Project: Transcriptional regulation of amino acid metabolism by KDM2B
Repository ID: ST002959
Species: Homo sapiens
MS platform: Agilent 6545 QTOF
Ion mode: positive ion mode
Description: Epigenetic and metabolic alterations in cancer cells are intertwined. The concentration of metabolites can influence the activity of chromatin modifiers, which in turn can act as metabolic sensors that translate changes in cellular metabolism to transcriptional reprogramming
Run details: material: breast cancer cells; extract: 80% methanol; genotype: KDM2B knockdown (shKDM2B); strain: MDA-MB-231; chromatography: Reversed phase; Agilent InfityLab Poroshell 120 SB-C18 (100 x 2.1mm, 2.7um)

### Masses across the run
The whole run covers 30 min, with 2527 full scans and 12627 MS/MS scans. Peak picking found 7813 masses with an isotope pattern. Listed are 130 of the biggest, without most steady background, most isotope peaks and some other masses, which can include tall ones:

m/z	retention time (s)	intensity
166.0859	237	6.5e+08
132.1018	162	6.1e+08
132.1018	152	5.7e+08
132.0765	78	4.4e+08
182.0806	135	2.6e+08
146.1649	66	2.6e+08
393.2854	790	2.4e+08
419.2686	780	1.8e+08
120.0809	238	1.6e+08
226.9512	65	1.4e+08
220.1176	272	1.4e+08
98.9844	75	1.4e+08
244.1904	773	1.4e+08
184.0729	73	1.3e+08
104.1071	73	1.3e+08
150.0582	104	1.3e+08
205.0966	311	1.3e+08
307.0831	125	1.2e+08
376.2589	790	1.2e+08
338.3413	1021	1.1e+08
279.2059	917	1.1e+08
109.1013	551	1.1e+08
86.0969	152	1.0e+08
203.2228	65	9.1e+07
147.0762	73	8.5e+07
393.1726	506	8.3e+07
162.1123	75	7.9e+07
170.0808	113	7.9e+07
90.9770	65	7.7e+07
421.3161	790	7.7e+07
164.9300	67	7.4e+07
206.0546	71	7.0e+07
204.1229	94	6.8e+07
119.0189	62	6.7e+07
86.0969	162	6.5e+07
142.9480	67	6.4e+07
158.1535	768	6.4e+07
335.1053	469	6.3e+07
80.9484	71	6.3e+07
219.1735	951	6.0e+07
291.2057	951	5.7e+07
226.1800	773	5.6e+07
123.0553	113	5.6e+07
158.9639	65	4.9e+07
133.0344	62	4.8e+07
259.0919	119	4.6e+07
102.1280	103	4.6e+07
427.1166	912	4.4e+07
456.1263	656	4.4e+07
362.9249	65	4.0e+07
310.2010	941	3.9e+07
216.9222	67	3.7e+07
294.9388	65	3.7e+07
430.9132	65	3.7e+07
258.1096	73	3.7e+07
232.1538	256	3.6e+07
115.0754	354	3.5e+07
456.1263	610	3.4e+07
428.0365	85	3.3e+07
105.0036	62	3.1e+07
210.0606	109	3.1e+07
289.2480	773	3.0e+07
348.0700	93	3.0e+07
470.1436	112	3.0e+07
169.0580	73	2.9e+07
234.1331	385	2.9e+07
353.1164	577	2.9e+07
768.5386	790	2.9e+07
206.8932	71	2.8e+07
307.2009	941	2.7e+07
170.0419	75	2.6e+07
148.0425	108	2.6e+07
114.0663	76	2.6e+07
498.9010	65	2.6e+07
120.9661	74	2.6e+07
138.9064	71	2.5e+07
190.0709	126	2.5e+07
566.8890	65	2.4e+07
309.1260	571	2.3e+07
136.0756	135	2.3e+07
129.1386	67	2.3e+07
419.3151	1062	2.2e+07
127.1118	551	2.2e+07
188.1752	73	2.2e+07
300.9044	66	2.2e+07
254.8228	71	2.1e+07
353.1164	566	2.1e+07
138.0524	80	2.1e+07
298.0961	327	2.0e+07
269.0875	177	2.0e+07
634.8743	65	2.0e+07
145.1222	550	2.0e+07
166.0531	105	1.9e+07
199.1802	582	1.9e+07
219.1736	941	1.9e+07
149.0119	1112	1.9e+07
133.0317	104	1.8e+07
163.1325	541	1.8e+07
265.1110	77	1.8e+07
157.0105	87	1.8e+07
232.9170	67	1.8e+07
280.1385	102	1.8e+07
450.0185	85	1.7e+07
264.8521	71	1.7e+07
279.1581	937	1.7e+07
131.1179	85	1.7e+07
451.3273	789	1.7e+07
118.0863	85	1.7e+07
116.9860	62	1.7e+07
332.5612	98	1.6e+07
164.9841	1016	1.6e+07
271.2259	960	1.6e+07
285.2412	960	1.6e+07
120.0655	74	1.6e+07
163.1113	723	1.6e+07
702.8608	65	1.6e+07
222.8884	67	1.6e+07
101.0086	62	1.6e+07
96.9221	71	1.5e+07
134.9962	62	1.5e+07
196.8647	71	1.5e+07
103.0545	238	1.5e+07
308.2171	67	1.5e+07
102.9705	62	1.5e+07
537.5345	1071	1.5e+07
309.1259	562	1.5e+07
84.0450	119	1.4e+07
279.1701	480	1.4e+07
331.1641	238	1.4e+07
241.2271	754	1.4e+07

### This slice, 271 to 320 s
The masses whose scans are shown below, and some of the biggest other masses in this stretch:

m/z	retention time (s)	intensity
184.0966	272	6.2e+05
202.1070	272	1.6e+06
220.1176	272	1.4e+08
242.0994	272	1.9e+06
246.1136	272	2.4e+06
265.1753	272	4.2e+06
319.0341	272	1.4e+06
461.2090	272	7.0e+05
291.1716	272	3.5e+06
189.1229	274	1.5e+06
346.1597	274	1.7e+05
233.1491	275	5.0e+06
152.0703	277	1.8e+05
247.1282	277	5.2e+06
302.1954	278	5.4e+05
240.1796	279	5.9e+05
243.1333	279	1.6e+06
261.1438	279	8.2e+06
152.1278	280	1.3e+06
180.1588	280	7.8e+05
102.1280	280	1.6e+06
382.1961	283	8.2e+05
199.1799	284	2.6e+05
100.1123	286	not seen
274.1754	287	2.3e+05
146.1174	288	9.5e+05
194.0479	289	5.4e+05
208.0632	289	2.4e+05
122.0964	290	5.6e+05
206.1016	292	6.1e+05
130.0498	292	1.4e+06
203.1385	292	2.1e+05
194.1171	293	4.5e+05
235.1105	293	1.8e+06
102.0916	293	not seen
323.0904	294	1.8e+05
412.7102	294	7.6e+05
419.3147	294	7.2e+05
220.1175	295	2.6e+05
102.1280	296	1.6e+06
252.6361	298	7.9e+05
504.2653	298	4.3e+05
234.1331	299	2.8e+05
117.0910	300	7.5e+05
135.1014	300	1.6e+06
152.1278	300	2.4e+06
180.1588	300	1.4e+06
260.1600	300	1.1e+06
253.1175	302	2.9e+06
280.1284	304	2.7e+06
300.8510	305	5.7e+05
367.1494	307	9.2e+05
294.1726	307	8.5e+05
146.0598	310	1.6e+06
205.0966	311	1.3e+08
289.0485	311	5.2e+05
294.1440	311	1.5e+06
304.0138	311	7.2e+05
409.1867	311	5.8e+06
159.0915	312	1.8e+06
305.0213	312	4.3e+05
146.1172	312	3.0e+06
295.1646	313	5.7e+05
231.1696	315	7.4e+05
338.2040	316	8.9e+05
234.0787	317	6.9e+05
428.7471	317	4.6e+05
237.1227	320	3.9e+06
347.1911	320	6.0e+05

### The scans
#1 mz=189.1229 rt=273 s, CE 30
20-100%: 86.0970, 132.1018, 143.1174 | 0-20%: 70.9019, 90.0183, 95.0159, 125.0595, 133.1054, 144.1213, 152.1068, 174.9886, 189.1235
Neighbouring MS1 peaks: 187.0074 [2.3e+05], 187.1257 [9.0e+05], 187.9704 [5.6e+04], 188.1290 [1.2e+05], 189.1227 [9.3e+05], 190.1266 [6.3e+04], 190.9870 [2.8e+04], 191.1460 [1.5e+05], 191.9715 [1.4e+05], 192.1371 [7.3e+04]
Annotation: Tentative composition C9H19N2S+. The selected precursor is its M+2 isotope peak.

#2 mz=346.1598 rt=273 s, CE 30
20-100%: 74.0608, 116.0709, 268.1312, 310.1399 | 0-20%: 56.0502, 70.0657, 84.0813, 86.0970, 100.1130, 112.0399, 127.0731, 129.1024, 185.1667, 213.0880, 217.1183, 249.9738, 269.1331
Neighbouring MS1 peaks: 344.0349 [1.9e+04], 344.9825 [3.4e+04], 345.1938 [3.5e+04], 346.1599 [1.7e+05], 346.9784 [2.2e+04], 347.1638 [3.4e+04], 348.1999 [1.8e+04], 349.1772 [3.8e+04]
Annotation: Likely formula C14H23N3O7 ([M+H]+, ion C14H24N3O7+).
Assigned peaks:
  56.0502 C3H6N+
  70.0657 C4H8N+
  74.0608 C3H8NO+
  84.0813 C5H10N+
  86.0970 C5H12N+
  100.1130 C6H14N+
  112.0399 C5H6NO2+
  116.0709 C5H10NO2+
  129.1024 C6H13N2O+
  213.0880 C9H13N2O4+
  217.1183 C9H17N2O4+
  310.1399 C14H20N3O5+

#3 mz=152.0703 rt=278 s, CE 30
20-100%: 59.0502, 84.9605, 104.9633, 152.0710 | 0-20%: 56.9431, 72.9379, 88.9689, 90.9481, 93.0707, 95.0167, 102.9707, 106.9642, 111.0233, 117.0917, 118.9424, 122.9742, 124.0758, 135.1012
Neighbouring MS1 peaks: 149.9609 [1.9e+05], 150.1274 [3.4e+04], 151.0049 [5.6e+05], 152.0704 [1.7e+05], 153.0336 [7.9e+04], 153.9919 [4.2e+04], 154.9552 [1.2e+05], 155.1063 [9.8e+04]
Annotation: Likely formula C8H9NO2 ([M+H]+, ion C8H10NO2+).
Assigned peaks:
  59.0502 C3H7O+
  124.0758 C7H10NO+
  152.0710 precursor

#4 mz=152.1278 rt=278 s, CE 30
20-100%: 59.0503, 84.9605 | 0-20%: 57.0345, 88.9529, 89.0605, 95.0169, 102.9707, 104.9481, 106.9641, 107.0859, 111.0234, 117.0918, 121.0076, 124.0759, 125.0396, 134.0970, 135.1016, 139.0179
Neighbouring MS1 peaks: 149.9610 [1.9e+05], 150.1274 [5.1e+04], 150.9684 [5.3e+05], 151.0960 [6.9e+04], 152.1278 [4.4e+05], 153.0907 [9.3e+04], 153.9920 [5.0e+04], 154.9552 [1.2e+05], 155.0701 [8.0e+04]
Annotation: Ion formula C6H18NO3+; adduct and structure open. This ion alone may not settle the call.
Assigned peaks:
  59.0503 C3H7O+
  117.0918 C6H13O2+
  135.1016 C6H15O3+

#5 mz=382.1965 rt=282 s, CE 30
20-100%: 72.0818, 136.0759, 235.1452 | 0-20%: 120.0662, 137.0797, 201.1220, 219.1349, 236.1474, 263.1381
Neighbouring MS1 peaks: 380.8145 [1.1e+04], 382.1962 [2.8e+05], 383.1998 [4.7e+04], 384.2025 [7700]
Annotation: Likely formula C18H27N3O6 ([M+H]+, ion C18H28N3O6+).
Assigned peaks:
  72.0818 C4H10N+
  120.0662 C4H10NO3+
  136.0759 C8H10NO+
  235.1452 C13H19N2O2+
Possible structures for C18H27N3O6 [M+H]+ (probability):
  Tyr-Val-Thr, CC(C)C(NC(=O)C(N)Cc1ccc(O)cc1)C(=O)NC(C(=O)O)C(C)O: 48%
  other: 52%

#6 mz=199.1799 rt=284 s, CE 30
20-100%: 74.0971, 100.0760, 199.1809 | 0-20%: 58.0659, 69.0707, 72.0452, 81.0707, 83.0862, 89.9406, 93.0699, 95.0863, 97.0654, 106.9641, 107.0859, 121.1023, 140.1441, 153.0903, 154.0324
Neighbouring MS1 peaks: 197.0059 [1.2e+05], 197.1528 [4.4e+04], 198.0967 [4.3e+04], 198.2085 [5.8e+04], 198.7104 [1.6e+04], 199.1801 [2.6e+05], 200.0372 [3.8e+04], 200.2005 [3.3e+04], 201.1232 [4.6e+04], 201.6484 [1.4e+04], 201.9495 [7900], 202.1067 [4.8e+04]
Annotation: Likely formula C11H22N2O ([M+H]+, ion C11H23N2O+). Class: Organic carbonic acids and derivatives.
Assigned peaks:
  58.0659 C3H8N+
  69.0707 C5H9+
  72.0452 C3H6NO+
  74.0971 C4H12N+
  81.0707 C6H9+
  83.0862 C6H11+
  93.0699 C7H9+
  95.0863 C7H11+
  97.0654 C6H9O+
  100.0760 C5H10NO+
  107.0859 C8H11+
  121.1023 C9H13+
  140.1441 C9H18N+
  199.1809 precursor
Possible structures for C11H22N2O [M+H]+ (probability):
  3-cyclohexyl-1,1-diethylurea, CCN(CC)C(=O)NC1CCCCC1: 20%
  other: 80%

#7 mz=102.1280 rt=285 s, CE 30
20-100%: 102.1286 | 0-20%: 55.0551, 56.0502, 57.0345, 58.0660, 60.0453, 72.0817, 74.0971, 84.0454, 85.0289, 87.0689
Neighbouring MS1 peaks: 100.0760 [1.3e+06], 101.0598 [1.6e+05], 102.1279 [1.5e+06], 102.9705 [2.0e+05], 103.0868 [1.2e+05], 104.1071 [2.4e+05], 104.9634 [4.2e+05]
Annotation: Likely formula C6H15N ([M+H]+, ion C6H16N+). Class: Organonitrogen compounds.
Assigned peaks:
  58.0660 C3H8N+
  72.0817 C4H10N+
  74.0971 C4H12N+
  102.1286 precursor
Possible structures for C6H15N [M+H]+ (probability):
  Triethylamine, CCN(CC)CC: 52%
  hexylamine, CCCCCCN: 5%
  other: 43%

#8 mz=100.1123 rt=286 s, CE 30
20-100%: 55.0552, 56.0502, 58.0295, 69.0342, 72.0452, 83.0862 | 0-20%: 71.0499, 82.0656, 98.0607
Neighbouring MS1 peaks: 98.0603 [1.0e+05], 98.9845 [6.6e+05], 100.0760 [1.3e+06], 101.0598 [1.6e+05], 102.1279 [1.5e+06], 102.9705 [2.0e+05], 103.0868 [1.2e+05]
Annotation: Ion formula C6H14N+; adduct and structure open.
Assigned peaks:
  55.0552 C4H7+
  56.0502 C3H6N+
  83.0862 C6H11+

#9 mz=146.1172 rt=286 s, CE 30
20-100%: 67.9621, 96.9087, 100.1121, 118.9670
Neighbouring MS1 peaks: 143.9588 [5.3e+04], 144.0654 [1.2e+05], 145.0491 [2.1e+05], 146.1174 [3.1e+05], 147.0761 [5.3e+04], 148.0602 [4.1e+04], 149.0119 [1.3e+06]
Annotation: Ion formula C7H16NO2+; adduct and structure open. Class: Carboxylic acids and derivatives.
Assigned peaks:
  100.1121 C6H14N+

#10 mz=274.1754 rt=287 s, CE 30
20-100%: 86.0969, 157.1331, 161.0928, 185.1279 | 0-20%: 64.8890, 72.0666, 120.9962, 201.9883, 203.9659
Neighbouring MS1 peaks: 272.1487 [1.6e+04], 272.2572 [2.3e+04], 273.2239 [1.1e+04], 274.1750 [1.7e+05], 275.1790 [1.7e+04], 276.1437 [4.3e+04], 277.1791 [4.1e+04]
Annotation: Ion formula C12H24N3O4+; adduct and structure open. This ion alone may not settle the call.
Assigned peaks:
  86.0969 C5H12N+
  157.1331 C8H17N2O+
  161.0928 C6H13N2O3+

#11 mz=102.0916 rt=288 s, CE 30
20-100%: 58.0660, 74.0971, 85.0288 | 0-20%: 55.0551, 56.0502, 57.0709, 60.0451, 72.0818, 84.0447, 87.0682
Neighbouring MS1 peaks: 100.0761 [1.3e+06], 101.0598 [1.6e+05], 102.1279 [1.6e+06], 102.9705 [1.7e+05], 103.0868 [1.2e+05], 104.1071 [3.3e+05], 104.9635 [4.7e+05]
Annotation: Ion formula C5H12NO+; adduct and structure open.
Assigned peaks:
  55.0551 C4H7+
  56.0502 C3H6N+
  57.0709 C4H9+
  58.0660 C3H8N+
  60.0451 C2H6NO+
  72.0818 C4H10N+
  74.0971 C4H12N+

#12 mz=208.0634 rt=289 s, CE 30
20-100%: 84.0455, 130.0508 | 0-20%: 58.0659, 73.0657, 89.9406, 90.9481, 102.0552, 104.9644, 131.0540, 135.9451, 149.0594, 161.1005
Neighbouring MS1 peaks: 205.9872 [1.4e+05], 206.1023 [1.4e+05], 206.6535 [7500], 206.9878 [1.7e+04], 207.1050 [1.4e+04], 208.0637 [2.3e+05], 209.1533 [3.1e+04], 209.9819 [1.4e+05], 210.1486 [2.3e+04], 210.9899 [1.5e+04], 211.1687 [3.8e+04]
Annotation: Tentative composition C7H14NO4S+. The call may need more than this one scan.
Assigned peaks:
  84.0455 C4H6NO+
  130.0508 C5H8NO3+

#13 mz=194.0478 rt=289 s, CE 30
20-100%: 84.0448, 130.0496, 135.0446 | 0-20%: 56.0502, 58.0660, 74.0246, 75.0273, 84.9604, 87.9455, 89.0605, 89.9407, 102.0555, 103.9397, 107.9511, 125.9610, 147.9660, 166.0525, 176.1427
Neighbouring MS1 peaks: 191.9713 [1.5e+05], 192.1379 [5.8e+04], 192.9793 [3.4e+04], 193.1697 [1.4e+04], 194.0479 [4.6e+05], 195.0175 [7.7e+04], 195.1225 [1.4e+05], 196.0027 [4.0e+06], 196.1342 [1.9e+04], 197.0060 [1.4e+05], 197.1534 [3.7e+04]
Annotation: Likely formula C6H11NO4S ([M+H]+, ion C6H12NO4S+). Class: Carboxylic acids and derivatives.
Assigned peaks:
  58.0660 C3H8N+
  74.0246 C2H4NO2+
  84.0448 C4H6NO+
  89.0605 C4H9O2+
  102.0555 C4H8NO2+
  130.0496 C5H8NO3+

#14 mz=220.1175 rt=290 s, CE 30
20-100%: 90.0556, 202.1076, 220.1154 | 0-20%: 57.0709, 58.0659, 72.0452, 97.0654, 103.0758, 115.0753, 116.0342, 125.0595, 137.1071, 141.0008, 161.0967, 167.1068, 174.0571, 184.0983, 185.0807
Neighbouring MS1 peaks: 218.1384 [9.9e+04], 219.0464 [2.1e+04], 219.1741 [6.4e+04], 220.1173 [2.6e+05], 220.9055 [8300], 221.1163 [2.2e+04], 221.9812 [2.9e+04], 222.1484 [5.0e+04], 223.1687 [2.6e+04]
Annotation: Ion formula C9H18NO5+; adduct and structure open.
Assigned peaks:
  57.0709 C4H9+
  58.0659 C3H8N+
  72.0452 C3H6NO+
  90.0556 C3H8NO2+
  97.0654 C6H9O+
  103.0758 C5H11O2+
  115.0753 C6H11O2+
  116.0342 C4H6NO3+
  125.0595 C7H9O2+
  184.0983 C9H14NO3+
  185.0807 C9H13O4+
  202.1076 C9H16NO4+

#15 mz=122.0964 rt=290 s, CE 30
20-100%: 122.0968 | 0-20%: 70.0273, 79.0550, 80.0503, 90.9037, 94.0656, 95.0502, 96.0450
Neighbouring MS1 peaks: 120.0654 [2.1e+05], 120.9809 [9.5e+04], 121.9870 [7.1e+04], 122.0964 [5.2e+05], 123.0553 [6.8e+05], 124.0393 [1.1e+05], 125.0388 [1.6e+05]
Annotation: Ion formula C8H12N+; adduct and structure open.
Assigned peaks:
  79.0550 C6H7+
  80.0503 C5H6N+
  94.0656 C6H8N+
  122.0968 precursor
Possible structures for C8H11N [M+H]+ (probability):
  2,4,6-Trimethylpyridine, Cc1cc(C)nc(C)c1: 43%
  other: 57%

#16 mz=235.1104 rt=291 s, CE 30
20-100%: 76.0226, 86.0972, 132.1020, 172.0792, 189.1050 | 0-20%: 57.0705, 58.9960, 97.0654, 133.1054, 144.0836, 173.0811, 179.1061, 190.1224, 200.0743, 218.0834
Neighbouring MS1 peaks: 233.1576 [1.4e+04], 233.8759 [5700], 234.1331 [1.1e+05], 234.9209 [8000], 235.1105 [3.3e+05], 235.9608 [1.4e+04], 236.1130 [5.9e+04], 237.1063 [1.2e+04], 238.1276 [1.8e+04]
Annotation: Likely formula C9H18N2O3S ([M+H]+, ion C9H19N2O3S+). Class: Carboxylic acids and derivatives.
Assigned peaks:
  58.9960 C2H3S+
  76.0226 C2H6NS+
  86.0972 C5H12N+
  132.1020 C6H14NO2+
  172.0792 C8H14NOS+
Possible structures for C9H18N2O3S [M+H]+ (probability):
  Cys-Leu, CC(C)CC(NC(=O)C(N)CS)C(=O)O: 50%
  Cysteinyl-Isoleucine, CCC(C)C(NC(=O)C(N)CS)C(=O)O: 3%
  other: 47%

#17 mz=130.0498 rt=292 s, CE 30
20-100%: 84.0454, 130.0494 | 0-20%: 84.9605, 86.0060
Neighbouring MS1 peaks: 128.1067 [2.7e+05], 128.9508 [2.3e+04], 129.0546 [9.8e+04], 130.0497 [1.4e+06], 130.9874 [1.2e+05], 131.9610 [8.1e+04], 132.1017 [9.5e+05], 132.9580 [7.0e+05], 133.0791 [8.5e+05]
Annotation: Ion formula C5H8NO3+; adduct and structure open. Class: Carboxylic acids and derivatives.
Assigned peaks:
  84.0454 C4H6NO+
  130.0494 precursor

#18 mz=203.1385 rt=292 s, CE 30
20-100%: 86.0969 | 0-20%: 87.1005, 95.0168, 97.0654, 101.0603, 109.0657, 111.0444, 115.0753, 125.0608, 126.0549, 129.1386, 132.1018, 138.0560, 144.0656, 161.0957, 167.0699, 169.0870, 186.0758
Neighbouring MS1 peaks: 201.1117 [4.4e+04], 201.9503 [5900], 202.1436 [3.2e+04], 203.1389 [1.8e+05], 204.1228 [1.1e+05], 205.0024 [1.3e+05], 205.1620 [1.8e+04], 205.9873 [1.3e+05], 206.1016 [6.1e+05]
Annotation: Likely formula C9H18N2O3 ([M+H]+, ion C9H19N2O3+). Class: Carboxylic acids and derivatives.
Assigned peaks:
  86.0969 C5H12N+
  97.0654 C6H9O+
  126.0549 C6H8NO2+

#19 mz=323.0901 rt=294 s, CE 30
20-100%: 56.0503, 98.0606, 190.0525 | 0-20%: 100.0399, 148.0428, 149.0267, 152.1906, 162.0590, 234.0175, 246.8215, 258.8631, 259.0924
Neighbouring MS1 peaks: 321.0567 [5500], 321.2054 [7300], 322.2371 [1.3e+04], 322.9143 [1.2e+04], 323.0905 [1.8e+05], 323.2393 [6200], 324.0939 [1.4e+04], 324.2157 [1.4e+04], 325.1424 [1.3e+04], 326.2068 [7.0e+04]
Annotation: Likely formula C11H18N2O7S ([M+H]+, ion C11H19N2O7S+). Class: Carboxylic acids and derivatives. This scan alone may not settle the call.
Assigned peaks:
  56.0503 C3H6N+
  98.0606 C5H8NO+
  100.0399 C4H6NO2+
  148.0428 C5H10NO2S+
  149.0267 C5H9O3S+
  162.0590 C6H12NO2S+
  259.0924 C10H15N2O6+
Possible structures for C11H18N2O7S [M+H]+ (probability):
  CC(=O)NC(CCS(C)=O)C(=O)NC(CC(=O)O)C(=O)O (in silico): 13%
  other: 87%

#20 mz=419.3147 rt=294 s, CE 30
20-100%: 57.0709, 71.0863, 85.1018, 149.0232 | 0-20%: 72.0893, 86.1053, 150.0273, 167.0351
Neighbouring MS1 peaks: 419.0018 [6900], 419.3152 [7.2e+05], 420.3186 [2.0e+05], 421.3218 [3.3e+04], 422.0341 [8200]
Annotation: The ion is best explained as C26H43O4+.
Assigned peaks:
  57.0709 C4H9+
  71.0863 C5H11+
  85.1018 C6H13+
  149.0232 C8H5O3+
  167.0351 C8H7O4+

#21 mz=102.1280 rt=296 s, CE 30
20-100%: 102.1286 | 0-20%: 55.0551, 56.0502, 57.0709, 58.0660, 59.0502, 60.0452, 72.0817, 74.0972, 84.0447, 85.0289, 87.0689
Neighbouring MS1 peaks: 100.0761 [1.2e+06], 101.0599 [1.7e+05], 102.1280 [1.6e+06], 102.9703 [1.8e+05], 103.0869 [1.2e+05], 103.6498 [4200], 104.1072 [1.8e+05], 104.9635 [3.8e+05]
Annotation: Likely formula C6H15N ([M+H]+, ion C6H16N+). Class: Organonitrogen compounds.
Assigned peaks:
  55.0551 C4H7+
  57.0709 C4H9+
  58.0660 C3H8N+
  72.0817 C4H10N+
  74.0972 C4H12N+
  102.1286 precursor
Possible structures for C6H15N [M+H]+ (probability):
  Triethylamine, CCN(CC)CC: 52%
  hexylamine, CCCCCCN: 5%
  other: 43%

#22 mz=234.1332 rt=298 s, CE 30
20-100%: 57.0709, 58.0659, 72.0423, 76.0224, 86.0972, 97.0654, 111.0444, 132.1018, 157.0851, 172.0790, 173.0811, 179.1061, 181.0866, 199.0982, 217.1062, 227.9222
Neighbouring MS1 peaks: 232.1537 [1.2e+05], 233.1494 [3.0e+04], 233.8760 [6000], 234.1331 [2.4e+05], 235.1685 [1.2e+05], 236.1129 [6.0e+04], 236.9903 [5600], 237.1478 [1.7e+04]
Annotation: Ion formula C10H20NO5+; adduct and structure open.
Assigned peaks:
  57.0709 C4H9+
  58.0659 C3H8N+
  86.0972 C5H12N+
  97.0654 C6H9O+
  111.0444 C6H7O2+
  132.1018 C6H14NO2+
  173.0811 C8H13O4+
  181.0866 C10H13O3+

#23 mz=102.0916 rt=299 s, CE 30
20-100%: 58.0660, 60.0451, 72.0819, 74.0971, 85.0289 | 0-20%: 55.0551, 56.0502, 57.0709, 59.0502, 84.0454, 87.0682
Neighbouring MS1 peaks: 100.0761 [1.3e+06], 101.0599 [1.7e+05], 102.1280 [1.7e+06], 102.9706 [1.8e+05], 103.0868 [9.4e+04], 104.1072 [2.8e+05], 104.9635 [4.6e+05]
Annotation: Ion formula C5H12NO+; adduct and structure open.
Assigned peaks:
  55.0551 C4H7+
  56.0502 C3H6N+
  57.0709 C4H9+
  58.0660 C3H8N+
  59.0502 C3H7O+
  60.0451 C2H6NO+
  72.0819 C4H10N+
  74.0971 C4H12N+

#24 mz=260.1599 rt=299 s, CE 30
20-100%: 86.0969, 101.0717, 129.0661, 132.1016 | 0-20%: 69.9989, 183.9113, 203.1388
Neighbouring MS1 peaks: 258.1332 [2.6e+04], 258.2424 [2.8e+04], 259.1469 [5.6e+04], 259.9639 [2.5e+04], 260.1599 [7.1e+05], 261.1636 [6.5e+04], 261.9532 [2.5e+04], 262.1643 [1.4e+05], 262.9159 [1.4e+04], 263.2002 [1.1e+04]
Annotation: Likely formula C11H21N3O4 ([M+H]+, ion C11H22N3O4+). Class: Carboxylic acids and derivatives.
Assigned peaks:
  86.0969 C5H12N+
  101.0717 C4H9N2O+
  129.0661 C5H9N2O2+
  132.1016 C6H14NO2+
  203.1388 C9H19N2O3+

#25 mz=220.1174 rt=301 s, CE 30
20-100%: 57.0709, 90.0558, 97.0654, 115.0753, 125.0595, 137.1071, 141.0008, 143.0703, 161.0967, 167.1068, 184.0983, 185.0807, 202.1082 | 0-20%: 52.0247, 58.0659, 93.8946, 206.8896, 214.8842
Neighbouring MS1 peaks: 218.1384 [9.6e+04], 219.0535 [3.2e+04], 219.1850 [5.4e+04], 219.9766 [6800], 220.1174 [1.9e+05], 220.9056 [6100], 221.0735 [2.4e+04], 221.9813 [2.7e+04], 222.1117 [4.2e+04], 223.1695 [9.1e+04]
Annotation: Ion formula C9H18NO5+; adduct and structure open.
Assigned peaks:
  57.0709 C4H9+
  58.0659 C3H8N+
  90.0558 C3H8NO2+
  97.0654 C6H9O+
  115.0753 C6H11O2+
  125.0595 C7H9O2+
  143.0703 C7H11O3+
  184.0983 C9H14NO3+
  185.0807 C9H13O4+
  202.1082 C9H16NO4+
Possible structures for C9H17NO5 [M+H]+ (probability):
  pantothenic acid, CC(C)(CO)C(O)C(=O)NCCC(=O)O: 22%
  other: 78%

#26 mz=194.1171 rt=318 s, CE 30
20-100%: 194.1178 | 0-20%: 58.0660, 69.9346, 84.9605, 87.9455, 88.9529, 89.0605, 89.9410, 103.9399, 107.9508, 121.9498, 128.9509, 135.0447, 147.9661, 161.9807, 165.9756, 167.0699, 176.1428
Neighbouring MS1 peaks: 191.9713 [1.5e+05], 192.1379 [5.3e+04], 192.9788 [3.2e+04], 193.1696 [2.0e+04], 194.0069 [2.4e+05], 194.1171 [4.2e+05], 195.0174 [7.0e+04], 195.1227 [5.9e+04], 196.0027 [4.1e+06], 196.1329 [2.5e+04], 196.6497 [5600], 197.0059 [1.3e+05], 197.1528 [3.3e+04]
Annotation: Tentative composition C11H16NO2+.

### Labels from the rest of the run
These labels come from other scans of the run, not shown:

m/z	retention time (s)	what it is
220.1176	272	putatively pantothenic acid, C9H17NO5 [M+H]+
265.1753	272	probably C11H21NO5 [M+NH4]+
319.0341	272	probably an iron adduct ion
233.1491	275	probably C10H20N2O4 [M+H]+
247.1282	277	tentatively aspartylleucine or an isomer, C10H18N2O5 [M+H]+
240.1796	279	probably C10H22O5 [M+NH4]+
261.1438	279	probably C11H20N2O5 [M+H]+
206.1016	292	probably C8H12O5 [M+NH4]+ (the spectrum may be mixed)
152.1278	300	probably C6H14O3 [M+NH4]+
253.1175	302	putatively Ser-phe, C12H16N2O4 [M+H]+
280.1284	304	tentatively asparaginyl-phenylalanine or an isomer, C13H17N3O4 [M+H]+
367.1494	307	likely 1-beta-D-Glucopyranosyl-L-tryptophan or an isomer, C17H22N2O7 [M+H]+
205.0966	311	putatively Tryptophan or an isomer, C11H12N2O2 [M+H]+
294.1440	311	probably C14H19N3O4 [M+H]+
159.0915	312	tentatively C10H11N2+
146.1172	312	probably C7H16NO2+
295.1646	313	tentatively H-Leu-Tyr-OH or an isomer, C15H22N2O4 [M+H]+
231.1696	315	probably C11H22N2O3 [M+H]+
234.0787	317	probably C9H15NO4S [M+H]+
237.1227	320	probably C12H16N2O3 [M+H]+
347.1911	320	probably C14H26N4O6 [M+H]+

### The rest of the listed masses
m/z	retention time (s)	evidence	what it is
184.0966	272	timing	probably [M+H-2H2O]+ of the molecule that gives 220.1176 (putatively pantothenic acid)
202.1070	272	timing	probably [M+H-H2O]+ of the molecule that gives 220.1176 (putatively pantothenic acid)
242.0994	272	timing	probably [M+Na]+ of the molecule that gives 220.1176 (putatively pantothenic acid)
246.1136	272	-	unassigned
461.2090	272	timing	probably [2M+Na]+ of the molecule that gives 220.1176 (putatively pantothenic acid)
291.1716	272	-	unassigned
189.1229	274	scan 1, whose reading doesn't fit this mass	unassigned
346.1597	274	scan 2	probably C14H23N3O7 [M+H]+
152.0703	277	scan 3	probably C8H9NO2 [M+H]+
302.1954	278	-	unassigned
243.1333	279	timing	probably [M+H-H2O]+ of the molecule that gives 261.1438 (C11H20N2O5)
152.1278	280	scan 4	probably C6H18NO3+
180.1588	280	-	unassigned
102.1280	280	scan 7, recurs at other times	probably C6H15N [M+H]+ (perhaps background, or a peak's tail)
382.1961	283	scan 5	probably C18H27N3O6 [M+H]+
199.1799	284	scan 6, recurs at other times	probably C11H22N2O [M+H]+ (perhaps background, or a peak's tail)
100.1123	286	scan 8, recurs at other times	C6H14N+ (not in the survey scan, so doubtful) (perhaps background, or a peak's tail)
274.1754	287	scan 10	probably C12H24N3O4+
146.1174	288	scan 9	C7H16NO2+
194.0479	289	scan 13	probably C6H11NO4S [M+H]+
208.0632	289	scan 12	tentatively C7H14NO4S+
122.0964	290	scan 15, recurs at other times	C8H12N+ (perhaps background, or a peak's tail)
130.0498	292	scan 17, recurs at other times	C5H8NO3+ (perhaps background, or a peak's tail)
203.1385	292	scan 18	probably C9H18N2O3 [M+H]+
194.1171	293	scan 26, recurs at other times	tentatively C11H16NO2+ (perhaps background, or a peak's tail)
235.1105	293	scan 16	probably C9H18N2O3S [M+H]+
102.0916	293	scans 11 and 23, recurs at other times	C5H12NO+ (not in the survey scan, so doubtful) (perhaps background, or a peak's tail)
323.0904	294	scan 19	probably C11H18N2O7S [M+H]+
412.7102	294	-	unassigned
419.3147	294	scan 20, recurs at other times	C26H43O4+ (perhaps background, or a peak's tail)
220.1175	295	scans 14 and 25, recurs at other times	C9H18NO5+ (perhaps background, or a peak's tail)
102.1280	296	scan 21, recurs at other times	probably C6H15N [M+H]+ (perhaps background, or a peak's tail)
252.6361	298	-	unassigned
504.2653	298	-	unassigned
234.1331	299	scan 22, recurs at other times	C10H20NO5+ (perhaps background, or a peak's tail)
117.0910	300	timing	probably [M+H-H2O]+ of the molecule that gives 152.1278 (C6H14O3)
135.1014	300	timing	probably [M+H]+ of the molecule that gives 152.1278 (C6H14O3)
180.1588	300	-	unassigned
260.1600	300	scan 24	probably C11H21N3O4 [M+H]+
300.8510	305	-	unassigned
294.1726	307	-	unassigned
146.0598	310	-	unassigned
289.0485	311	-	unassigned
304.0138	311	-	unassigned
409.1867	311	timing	probably [2M+H]+ of the molecule that gives 205.0966 (putatively Tryptophan or an isomer)
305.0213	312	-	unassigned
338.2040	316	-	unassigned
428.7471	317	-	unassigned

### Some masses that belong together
- At 272 s, 5 masses probably come from one molecule, putatively pantothenic acid (C9H17NO5): 220.1176 [M+H]+, 242.0994 [M+Na]+, 202.1070 [M+H-H2O]+, 184.0966 [M+H-2H2O]+ and 461.2090 [2M+Na]+.
- At 279 s, 2 masses probably come from one molecule, C11H20N2O5: 261.1438 [M+H]+ and 243.1333 [M+H-H2O]+.
- At 300 s, 3 masses probably come from one molecule, C6H14O3: 152.1278 [M+NH4]+, 135.1014 [M+H]+ and 117.0910 [M+H-H2O]+.
- At 311 s, 2 masses probably come from one molecule, putatively Tryptophan or an isomer (C11H12N2O2): 205.0966 [M+H]+ and 409.1867 [2M+H]+.